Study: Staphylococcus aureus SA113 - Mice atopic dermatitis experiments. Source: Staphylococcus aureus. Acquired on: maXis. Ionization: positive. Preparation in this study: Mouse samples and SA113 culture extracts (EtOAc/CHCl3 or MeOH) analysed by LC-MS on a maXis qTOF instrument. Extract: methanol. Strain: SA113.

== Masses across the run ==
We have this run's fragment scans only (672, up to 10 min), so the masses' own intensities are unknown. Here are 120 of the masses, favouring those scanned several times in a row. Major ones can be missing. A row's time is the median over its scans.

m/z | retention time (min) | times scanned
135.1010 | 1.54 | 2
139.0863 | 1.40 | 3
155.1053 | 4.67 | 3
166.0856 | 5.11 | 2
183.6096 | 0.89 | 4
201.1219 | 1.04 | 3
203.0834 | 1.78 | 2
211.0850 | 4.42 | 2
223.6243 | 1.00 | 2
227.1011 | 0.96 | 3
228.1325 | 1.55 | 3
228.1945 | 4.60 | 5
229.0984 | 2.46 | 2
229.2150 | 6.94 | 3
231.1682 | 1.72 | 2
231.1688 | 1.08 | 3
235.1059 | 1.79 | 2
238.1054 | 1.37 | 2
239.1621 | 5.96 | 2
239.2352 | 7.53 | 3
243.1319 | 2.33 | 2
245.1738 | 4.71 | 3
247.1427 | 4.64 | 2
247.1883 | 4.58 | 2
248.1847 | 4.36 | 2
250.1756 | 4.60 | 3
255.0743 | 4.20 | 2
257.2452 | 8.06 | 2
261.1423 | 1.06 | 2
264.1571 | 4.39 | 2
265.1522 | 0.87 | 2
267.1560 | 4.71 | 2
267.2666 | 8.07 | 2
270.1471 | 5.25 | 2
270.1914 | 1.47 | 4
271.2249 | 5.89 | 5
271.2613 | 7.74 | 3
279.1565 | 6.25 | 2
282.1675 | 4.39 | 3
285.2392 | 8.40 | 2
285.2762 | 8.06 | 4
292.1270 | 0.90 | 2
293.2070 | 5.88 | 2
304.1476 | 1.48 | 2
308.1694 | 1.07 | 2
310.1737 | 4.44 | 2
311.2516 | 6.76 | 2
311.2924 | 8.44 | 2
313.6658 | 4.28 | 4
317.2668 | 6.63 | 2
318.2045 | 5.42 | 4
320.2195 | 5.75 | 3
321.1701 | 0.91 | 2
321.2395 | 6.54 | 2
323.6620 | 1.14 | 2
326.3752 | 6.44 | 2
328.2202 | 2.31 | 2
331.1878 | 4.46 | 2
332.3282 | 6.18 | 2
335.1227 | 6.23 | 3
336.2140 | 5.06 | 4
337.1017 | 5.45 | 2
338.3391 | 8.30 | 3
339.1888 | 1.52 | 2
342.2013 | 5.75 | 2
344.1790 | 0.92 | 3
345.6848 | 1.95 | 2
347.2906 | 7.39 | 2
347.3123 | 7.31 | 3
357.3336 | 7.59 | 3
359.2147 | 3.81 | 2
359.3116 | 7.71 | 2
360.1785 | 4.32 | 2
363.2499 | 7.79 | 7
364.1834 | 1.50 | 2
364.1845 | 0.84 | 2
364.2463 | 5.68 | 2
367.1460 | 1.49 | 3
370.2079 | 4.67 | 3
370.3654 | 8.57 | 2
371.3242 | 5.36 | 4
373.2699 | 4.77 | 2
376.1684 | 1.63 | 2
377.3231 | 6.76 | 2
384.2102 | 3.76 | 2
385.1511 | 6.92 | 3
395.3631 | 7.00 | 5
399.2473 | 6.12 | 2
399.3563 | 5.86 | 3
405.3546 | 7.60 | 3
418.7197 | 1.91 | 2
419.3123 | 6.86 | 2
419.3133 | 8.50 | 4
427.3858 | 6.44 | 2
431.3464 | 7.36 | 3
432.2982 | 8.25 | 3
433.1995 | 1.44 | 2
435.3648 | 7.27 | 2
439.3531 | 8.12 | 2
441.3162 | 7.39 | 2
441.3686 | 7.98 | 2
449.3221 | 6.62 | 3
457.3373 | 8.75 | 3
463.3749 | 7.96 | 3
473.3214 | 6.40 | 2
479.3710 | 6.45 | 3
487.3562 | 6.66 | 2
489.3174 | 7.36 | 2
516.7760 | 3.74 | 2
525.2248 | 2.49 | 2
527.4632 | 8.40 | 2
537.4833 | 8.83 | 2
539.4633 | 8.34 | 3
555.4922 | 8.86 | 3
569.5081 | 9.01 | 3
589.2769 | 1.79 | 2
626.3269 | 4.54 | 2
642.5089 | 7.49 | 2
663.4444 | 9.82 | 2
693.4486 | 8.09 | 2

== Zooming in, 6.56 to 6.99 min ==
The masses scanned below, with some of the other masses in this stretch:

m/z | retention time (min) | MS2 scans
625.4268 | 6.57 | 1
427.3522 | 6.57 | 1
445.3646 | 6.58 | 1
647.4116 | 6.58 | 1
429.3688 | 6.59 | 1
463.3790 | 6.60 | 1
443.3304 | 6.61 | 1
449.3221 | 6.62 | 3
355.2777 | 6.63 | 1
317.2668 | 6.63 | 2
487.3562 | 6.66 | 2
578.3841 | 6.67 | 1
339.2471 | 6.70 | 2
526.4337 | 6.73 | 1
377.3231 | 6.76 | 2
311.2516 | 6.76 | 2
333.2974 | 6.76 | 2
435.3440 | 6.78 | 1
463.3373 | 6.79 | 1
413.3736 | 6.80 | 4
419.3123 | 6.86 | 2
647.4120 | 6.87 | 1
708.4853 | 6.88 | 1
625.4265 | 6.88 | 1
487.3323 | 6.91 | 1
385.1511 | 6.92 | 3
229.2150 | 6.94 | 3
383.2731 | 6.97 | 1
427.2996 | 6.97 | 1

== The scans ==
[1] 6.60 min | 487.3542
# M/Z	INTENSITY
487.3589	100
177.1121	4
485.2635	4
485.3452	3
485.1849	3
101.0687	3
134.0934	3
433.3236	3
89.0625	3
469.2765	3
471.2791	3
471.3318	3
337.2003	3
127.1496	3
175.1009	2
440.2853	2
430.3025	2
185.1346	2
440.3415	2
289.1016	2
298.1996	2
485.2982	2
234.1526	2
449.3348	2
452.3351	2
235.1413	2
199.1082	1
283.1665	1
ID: Precursor loses 3 H2O to 433.3236. Fragments with one fitting formula: 127.1496 C9H19+.

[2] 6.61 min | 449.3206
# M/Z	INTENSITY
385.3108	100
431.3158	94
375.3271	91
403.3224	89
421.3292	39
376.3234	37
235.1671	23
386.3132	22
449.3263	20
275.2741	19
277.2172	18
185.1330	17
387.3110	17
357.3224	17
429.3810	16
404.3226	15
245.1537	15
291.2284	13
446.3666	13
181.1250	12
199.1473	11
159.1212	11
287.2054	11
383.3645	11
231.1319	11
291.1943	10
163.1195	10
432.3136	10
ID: Precursor loses H2O to 431.3158, CH2O2 to 403.3224, CH2O2 + H2O to 385.3108, C2H2O3 to 375.3271.

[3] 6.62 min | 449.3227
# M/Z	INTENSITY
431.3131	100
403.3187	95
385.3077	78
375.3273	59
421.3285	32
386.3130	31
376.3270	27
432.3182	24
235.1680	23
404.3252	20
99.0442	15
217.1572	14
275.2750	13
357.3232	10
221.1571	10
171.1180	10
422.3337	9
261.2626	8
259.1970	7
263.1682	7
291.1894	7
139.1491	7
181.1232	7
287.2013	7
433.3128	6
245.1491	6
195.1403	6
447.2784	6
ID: Ranked ion formulas (unconfirmed): C22H45N2O7+ 0.11. Precursor loses H2O to 431.3131, CH2O2 to 403.3187, CH2O2 + H2O to 385.3077, C2H2O3 to 375.3273. Fragments with one fitting formula: 139.1491 C10H19+.

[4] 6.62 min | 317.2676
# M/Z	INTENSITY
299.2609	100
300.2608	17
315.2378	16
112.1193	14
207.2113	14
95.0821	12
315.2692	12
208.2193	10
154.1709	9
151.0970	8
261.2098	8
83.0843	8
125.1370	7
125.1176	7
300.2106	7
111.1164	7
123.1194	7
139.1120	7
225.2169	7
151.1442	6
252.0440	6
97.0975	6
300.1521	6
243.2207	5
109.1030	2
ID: Likely formula C18H36O4 ([M+H]+, ion C18H37O4+).
Assigned peaks:
  83.0843: C6H11+
  111.1164: C8H15+
  139.1120: C9H15O+
  151.0970: C6H15O4+
  207.2113: C15H27+
  299.2609: C18H35O3+ loss of H2O

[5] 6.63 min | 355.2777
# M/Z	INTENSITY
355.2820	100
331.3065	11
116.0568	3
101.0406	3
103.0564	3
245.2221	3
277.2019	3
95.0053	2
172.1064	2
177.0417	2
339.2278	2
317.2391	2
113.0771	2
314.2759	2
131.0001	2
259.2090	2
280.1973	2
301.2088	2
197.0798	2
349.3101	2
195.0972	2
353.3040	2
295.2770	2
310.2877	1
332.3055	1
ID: Tentative composition C21H39O4+. This scan alone may not settle the call.

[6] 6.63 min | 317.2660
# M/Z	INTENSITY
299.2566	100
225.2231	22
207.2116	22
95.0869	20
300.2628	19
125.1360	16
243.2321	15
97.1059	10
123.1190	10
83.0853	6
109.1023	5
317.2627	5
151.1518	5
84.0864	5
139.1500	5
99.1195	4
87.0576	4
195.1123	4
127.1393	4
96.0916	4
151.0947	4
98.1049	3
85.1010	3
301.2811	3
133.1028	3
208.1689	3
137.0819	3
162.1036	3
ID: Likely the lipid MG 15:0 (C18H36O4, [M+H]+).
Assigned peaks:
  83.0853: C6H11+
  95.0869: C7H11+
  109.1023: C8H13+
  139.1500: C10H19+
  207.2116: C15H27+
  225.2231: C15H29O+ loss of C3H8O3
  243.2321: C15H31O2+ loss of C3H6O2
  299.2566: C18H35O3+ loss of H2O

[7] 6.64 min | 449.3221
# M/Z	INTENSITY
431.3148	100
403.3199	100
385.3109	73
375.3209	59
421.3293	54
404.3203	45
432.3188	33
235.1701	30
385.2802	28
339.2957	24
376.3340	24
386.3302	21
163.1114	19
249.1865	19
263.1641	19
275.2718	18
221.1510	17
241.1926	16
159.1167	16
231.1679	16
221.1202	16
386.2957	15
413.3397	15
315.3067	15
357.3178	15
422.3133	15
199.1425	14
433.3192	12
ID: Tentative composition C27H45O5+.
Assigned peaks:
  159.1167: C12H15+
  163.1114: C11H15O+
  235.1701: C15H23O2+
  249.1865: C16H25O2+
  263.1641: C16H23O3+
  275.2718: C20H35+
  315.3067: C23H39+
  357.3178: C25H41O+ loss of C2H4O4
  385.3109: C26H41O2+ loss of CH2O2 + H2O
  403.3199: C26H43O3+ loss of CH2O2
  421.3293: C26H45O4+ loss of CO
  431.3148: C27H43O4+ loss of H2O

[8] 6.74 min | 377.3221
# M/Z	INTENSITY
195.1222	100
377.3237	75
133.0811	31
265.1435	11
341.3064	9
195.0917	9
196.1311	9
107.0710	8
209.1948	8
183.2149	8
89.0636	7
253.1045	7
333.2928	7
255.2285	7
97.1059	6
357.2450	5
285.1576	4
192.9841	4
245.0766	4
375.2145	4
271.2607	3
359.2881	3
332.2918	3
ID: Likely formula C21H44O5 ([M+H]+, ion C21H45O5+). Class: Organooxygen compounds.
Assigned peaks:
  107.0710: C4H11O3+
  195.1222: C8H19O5+
  341.3064: C21H41O3+ loss of 2 H2O
  377.3237: precursor
Chance of each structure for C21H44O5 [M+H]+:
  0.38 2-[2-[2-(2-tridecoxyethoxy)ethoxy]ethoxy]ethanol, CCCCCCCCCCCCCOCCOCCOCCOCCO
  0.06 2-[2-[2-(2-tridecan-6-yloxyethoxy)ethoxy]ethoxy]ethanol, CCCCCCCC(CCCCC)OCCOCCOCCOCCO
  0.05 2-[2-[2-(2-tridecan-7-yloxyethoxy)ethoxy]ethoxy]ethanol, CCCCCCC(CCCCCC)OCCOCCOCCOCCO
  0.04 2-[2-[2-(2-tridecan-5-yloxyethoxy)ethoxy]ethoxy]ethanol, CCCCCCCCC(CCCC)OCCOCCOCCOCCO
  0.47 other

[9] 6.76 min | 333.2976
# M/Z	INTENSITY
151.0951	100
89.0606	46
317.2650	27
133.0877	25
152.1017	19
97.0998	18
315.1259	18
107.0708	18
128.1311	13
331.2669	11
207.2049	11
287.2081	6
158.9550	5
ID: Tentative composition C19H41O4+.

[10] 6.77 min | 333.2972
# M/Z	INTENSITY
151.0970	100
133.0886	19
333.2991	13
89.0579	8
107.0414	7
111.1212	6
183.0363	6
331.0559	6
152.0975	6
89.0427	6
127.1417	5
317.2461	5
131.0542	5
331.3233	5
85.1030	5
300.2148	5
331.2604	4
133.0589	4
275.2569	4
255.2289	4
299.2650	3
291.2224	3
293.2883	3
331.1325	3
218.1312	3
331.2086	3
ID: Likely formula C19H40O4 ([M+H]+, ion C19H41O4+). Class: Organooxygen compounds.
Assigned peaks:
  85.1030: C6H13+
  151.0970: C6H15O4+
  333.2991: precursor
Chance of each structure for C19H40O4 [M+H]+:
  0.43 2-[2-(2-tridecoxyethoxy)ethoxy]ethanol, CCCCCCCCCCCCCOCCOCCOCCO
  0.04 2-[2-(2-tridecan-2-yloxyethoxy)ethoxy]ethanol, CCCCCCCCCCCC(C)OCCOCCOCCO
  0.03 2-[2-(2-tridecan-6-yloxyethoxy)ethoxy]ethanol, CCCCCCCC(CCCCC)OCCOCCOCCO
  0.50 other

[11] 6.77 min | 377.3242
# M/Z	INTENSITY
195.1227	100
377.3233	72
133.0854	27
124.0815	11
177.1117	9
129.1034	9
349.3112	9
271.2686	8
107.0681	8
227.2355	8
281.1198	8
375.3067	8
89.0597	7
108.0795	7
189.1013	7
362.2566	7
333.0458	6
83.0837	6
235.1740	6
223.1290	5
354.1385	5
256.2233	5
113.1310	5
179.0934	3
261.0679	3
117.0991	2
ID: Likely formula C21H44O5 ([M+H]+, ion C21H45O5+). Class: Organooxygen compounds.
Assigned peaks:
  195.1227: C8H19O5+
  227.2355: C15H31O+
  377.3233: precursor
Chance of each structure for C21H44O5 [M+H]+:
  0.38 2-[2-[2-(2-tridecoxyethoxy)ethoxy]ethoxy]ethanol, CCCCCCCCCCCCCOCCOCCOCCOCCO
  0.06 2-[2-[2-(2-tridecan-7-yloxyethoxy)ethoxy]ethoxy]ethanol, CCCCCCC(CCCCCC)OCCOCCOCCOCCO
  0.05 2-[2-[2-(2-tridecan-6-yloxyethoxy)ethoxy]ethoxy]ethanol, CCCCCCCC(CCCCC)OCCOCCOCCOCCO
  0.05 1-[2-[2-[2-(2-hexoxyethoxy)ethoxy]ethoxy]ethoxy]heptane, CCCCCCCOCCOCCOCCOCCOCCCCCC
  0.04 2-[2-[2-(2-tridecan-5-yloxyethoxy)ethoxy]ethoxy]ethanol, CCCCCCCCC(CCCC)OCCOCCOCCOCCO
  0.42 other

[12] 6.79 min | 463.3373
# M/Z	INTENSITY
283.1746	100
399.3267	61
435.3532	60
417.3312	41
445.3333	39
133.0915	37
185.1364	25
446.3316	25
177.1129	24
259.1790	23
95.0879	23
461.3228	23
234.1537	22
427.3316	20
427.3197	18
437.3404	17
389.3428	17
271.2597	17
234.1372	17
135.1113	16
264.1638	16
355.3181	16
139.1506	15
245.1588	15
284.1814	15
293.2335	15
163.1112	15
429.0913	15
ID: Tentative composition C28H47O5+. Some main peaks are unassigned, so the spectrum may be mixed.

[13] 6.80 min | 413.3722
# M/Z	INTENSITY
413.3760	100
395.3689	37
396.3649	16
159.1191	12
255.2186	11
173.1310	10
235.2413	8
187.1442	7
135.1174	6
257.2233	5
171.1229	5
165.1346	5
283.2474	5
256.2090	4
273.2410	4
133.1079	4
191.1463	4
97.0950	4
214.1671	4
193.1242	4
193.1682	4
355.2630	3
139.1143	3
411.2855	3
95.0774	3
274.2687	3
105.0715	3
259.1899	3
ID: Tentative composition C29H49O+. This scan alone may not settle the call.

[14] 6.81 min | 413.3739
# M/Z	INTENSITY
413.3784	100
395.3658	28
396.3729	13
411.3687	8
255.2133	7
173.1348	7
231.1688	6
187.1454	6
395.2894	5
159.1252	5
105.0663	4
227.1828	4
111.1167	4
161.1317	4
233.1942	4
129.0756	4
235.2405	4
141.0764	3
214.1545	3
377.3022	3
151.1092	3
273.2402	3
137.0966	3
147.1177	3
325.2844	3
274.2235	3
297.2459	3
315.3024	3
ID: Tentative composition C29H49O+.

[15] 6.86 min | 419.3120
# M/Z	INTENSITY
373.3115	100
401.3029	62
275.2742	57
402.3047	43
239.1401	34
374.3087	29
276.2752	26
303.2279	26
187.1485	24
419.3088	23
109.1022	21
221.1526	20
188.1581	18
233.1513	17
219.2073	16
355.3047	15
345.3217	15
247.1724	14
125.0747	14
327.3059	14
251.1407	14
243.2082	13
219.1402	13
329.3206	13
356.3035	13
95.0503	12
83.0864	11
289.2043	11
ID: Ion formula C26H43O4+; adduct and structure open.
Assigned peaks:
  83.0864: C6H11+
  95.0503: C6H7O+
  109.1022: C8H13+
  187.1485: C14H19+
  219.1402: C14H19O2+
  221.1526: C14H21O2+
  247.1724: C16H23O2+
  275.2742: C20H35+
  327.3059: C24H39+ loss of C2H4O4
  329.3206: C24H41+ loss of C2H2O4
  373.3115: C25H41O2+ loss of CH2O2
  401.3029: C26H41O3+ loss of H2O

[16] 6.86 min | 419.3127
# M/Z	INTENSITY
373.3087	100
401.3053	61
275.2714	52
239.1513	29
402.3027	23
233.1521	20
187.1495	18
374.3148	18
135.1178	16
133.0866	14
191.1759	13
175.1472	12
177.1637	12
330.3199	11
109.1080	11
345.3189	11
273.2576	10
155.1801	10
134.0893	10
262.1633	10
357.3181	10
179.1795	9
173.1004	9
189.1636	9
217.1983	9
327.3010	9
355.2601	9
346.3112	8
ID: Ion formula C26H43O4+; adduct and structure open.
Assigned peaks:
  135.1178: C10H15+
  155.1801: C11H23+
  175.1472: C13H19+
  177.1637: C13H21+
  179.1795: C13H23+
  187.1495: C14H19+
  189.1636: C14H21+
  233.1521: C15H21O2+
  273.2576: C20H33+
  275.2714: C20H35+
  345.3189: C24H41O+ loss of C2H2O3
  357.3181: C25H41O+ loss of CH2O3
  373.3087: C25H41O2+ loss of CH2O2
  401.3053: C26H41O3+ loss of H2O

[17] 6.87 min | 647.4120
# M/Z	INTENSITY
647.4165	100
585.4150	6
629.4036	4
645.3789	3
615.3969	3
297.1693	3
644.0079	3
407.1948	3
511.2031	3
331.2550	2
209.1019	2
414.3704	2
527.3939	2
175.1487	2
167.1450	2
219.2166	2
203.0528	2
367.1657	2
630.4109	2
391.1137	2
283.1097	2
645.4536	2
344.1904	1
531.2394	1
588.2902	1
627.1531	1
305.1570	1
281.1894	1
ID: Precursor loses H2O to 629.4036. Fragments with one fitting formula: 167.1450 C11H19O+.

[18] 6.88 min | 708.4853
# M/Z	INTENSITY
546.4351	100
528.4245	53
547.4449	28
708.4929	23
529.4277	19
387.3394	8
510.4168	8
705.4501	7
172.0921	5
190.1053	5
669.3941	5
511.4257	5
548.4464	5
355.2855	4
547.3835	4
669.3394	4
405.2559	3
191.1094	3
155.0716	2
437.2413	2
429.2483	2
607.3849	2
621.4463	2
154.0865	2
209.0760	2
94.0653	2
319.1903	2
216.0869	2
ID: Precursor loses C6H10O5 to 546.4351, C6H12O6 to 528.4245.

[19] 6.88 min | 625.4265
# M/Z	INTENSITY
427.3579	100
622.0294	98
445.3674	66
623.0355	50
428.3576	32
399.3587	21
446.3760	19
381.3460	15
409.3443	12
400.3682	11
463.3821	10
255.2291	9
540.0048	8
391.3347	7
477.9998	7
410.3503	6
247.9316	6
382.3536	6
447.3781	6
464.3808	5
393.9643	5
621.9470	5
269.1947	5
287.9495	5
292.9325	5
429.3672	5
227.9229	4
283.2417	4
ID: Precursor loses C6H10O5 to 463.3821, C6H12O6 to 445.3674.

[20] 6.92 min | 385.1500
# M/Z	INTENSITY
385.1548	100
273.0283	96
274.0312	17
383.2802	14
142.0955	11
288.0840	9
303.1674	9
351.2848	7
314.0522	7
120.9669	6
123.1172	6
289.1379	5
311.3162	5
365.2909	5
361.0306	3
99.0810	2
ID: Likely 2-Ethylhexyl diphenyl phosphate, CCCCC(CC)COP(=O)(Oc1ccccc1)Oc1ccccc1 (C20H27O4P, [M+Na]+). Class: Organic phosphoric acids and derivatives.
Assigned peaks:
  123.1172: C9H15+
  273.0283: C12H11NaO4P+
  385.1548: precursor
Chance of each structure for C20H27O4P [M+Na]+:
  0.82 2-Ethylhexyl diphenyl phosphate, CCCCC(CC)COP(=O)(Oc1ccccc1)Oc1ccccc1
  0.18 other

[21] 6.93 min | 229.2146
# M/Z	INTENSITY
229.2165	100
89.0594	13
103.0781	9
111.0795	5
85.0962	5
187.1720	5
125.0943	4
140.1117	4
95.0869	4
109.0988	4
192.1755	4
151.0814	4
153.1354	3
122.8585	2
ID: Likely formula C14H28O2 ([M+H]+, ion C14H29O2+).

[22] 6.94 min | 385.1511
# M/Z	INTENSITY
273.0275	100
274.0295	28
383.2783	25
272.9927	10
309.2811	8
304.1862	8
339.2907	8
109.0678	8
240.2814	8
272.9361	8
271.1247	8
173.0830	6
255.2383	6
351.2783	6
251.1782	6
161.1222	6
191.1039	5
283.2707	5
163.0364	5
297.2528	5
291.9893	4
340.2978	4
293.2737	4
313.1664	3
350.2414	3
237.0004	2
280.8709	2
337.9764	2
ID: [M+Na]+ of C20H27O4P; best candidate, uncertain: 2-Ethylhexyl diphenyl phosphate, CCCCC(CC)COP(=O)(Oc1ccccc1)Oc1ccccc1.
Assigned peaks:
  273.0275: C12H11NaO4P+
Chance of each structure for C20H27O4P [M+Na]+:
  0.58 2-Ethylhexyl diphenyl phosphate, CCCCC(CC)COP(=O)(Oc1ccccc1)Oc1ccccc1
  0.42 other

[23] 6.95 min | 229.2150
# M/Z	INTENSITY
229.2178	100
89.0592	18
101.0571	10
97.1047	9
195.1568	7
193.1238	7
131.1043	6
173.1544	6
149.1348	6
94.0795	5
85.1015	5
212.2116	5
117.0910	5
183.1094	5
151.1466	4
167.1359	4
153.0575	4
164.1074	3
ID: Likely formula C14H28O2 ([M+H]+, ion C14H29O2+).

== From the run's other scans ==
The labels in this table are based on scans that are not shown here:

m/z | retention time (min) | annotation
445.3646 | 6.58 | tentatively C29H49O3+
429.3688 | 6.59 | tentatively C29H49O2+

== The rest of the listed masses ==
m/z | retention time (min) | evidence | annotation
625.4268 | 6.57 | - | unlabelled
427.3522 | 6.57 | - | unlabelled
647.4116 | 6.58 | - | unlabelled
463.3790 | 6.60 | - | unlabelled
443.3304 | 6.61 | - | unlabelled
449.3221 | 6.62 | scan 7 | tentatively C27H45O5+
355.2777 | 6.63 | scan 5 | tentatively C21H39O4+
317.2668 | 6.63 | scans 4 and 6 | likely MG 15:0, C18H36O4 [M+H]+
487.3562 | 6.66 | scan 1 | unlabelled
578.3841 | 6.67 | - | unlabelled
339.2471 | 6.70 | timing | probably [M+Na]+ of the molecule that gives 317.2668 (likely MG 15:0)
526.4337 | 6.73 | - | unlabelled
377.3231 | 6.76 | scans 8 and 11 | probably C21H44O5 [M+H]+
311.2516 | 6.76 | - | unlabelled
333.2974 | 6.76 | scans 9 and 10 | probably C19H40O4 [M+H]+
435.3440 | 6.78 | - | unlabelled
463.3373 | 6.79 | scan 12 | tentatively C28H47O5+ (the spectrum may be mixed)
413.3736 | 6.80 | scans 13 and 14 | tentatively C29H49O+
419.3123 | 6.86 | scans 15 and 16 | C26H43O4+
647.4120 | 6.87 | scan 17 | unlabelled
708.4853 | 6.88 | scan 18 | unlabelled
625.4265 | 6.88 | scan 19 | unlabelled
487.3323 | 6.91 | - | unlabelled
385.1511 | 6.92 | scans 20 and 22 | likely 2-Ethylhexyl diphenyl phosphate, C20H27O4P [M+Na]+, usually a lab contaminant
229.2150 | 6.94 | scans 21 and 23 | probably C14H28O2 [M+H]+
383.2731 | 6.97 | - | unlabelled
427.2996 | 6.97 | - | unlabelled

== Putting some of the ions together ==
- At 6.63 min, 2 masses probably come from one molecule, likely MG 15:0 (C18H36O4): 317.2668 [M+H]+ and 339.2471 [M+Na]+.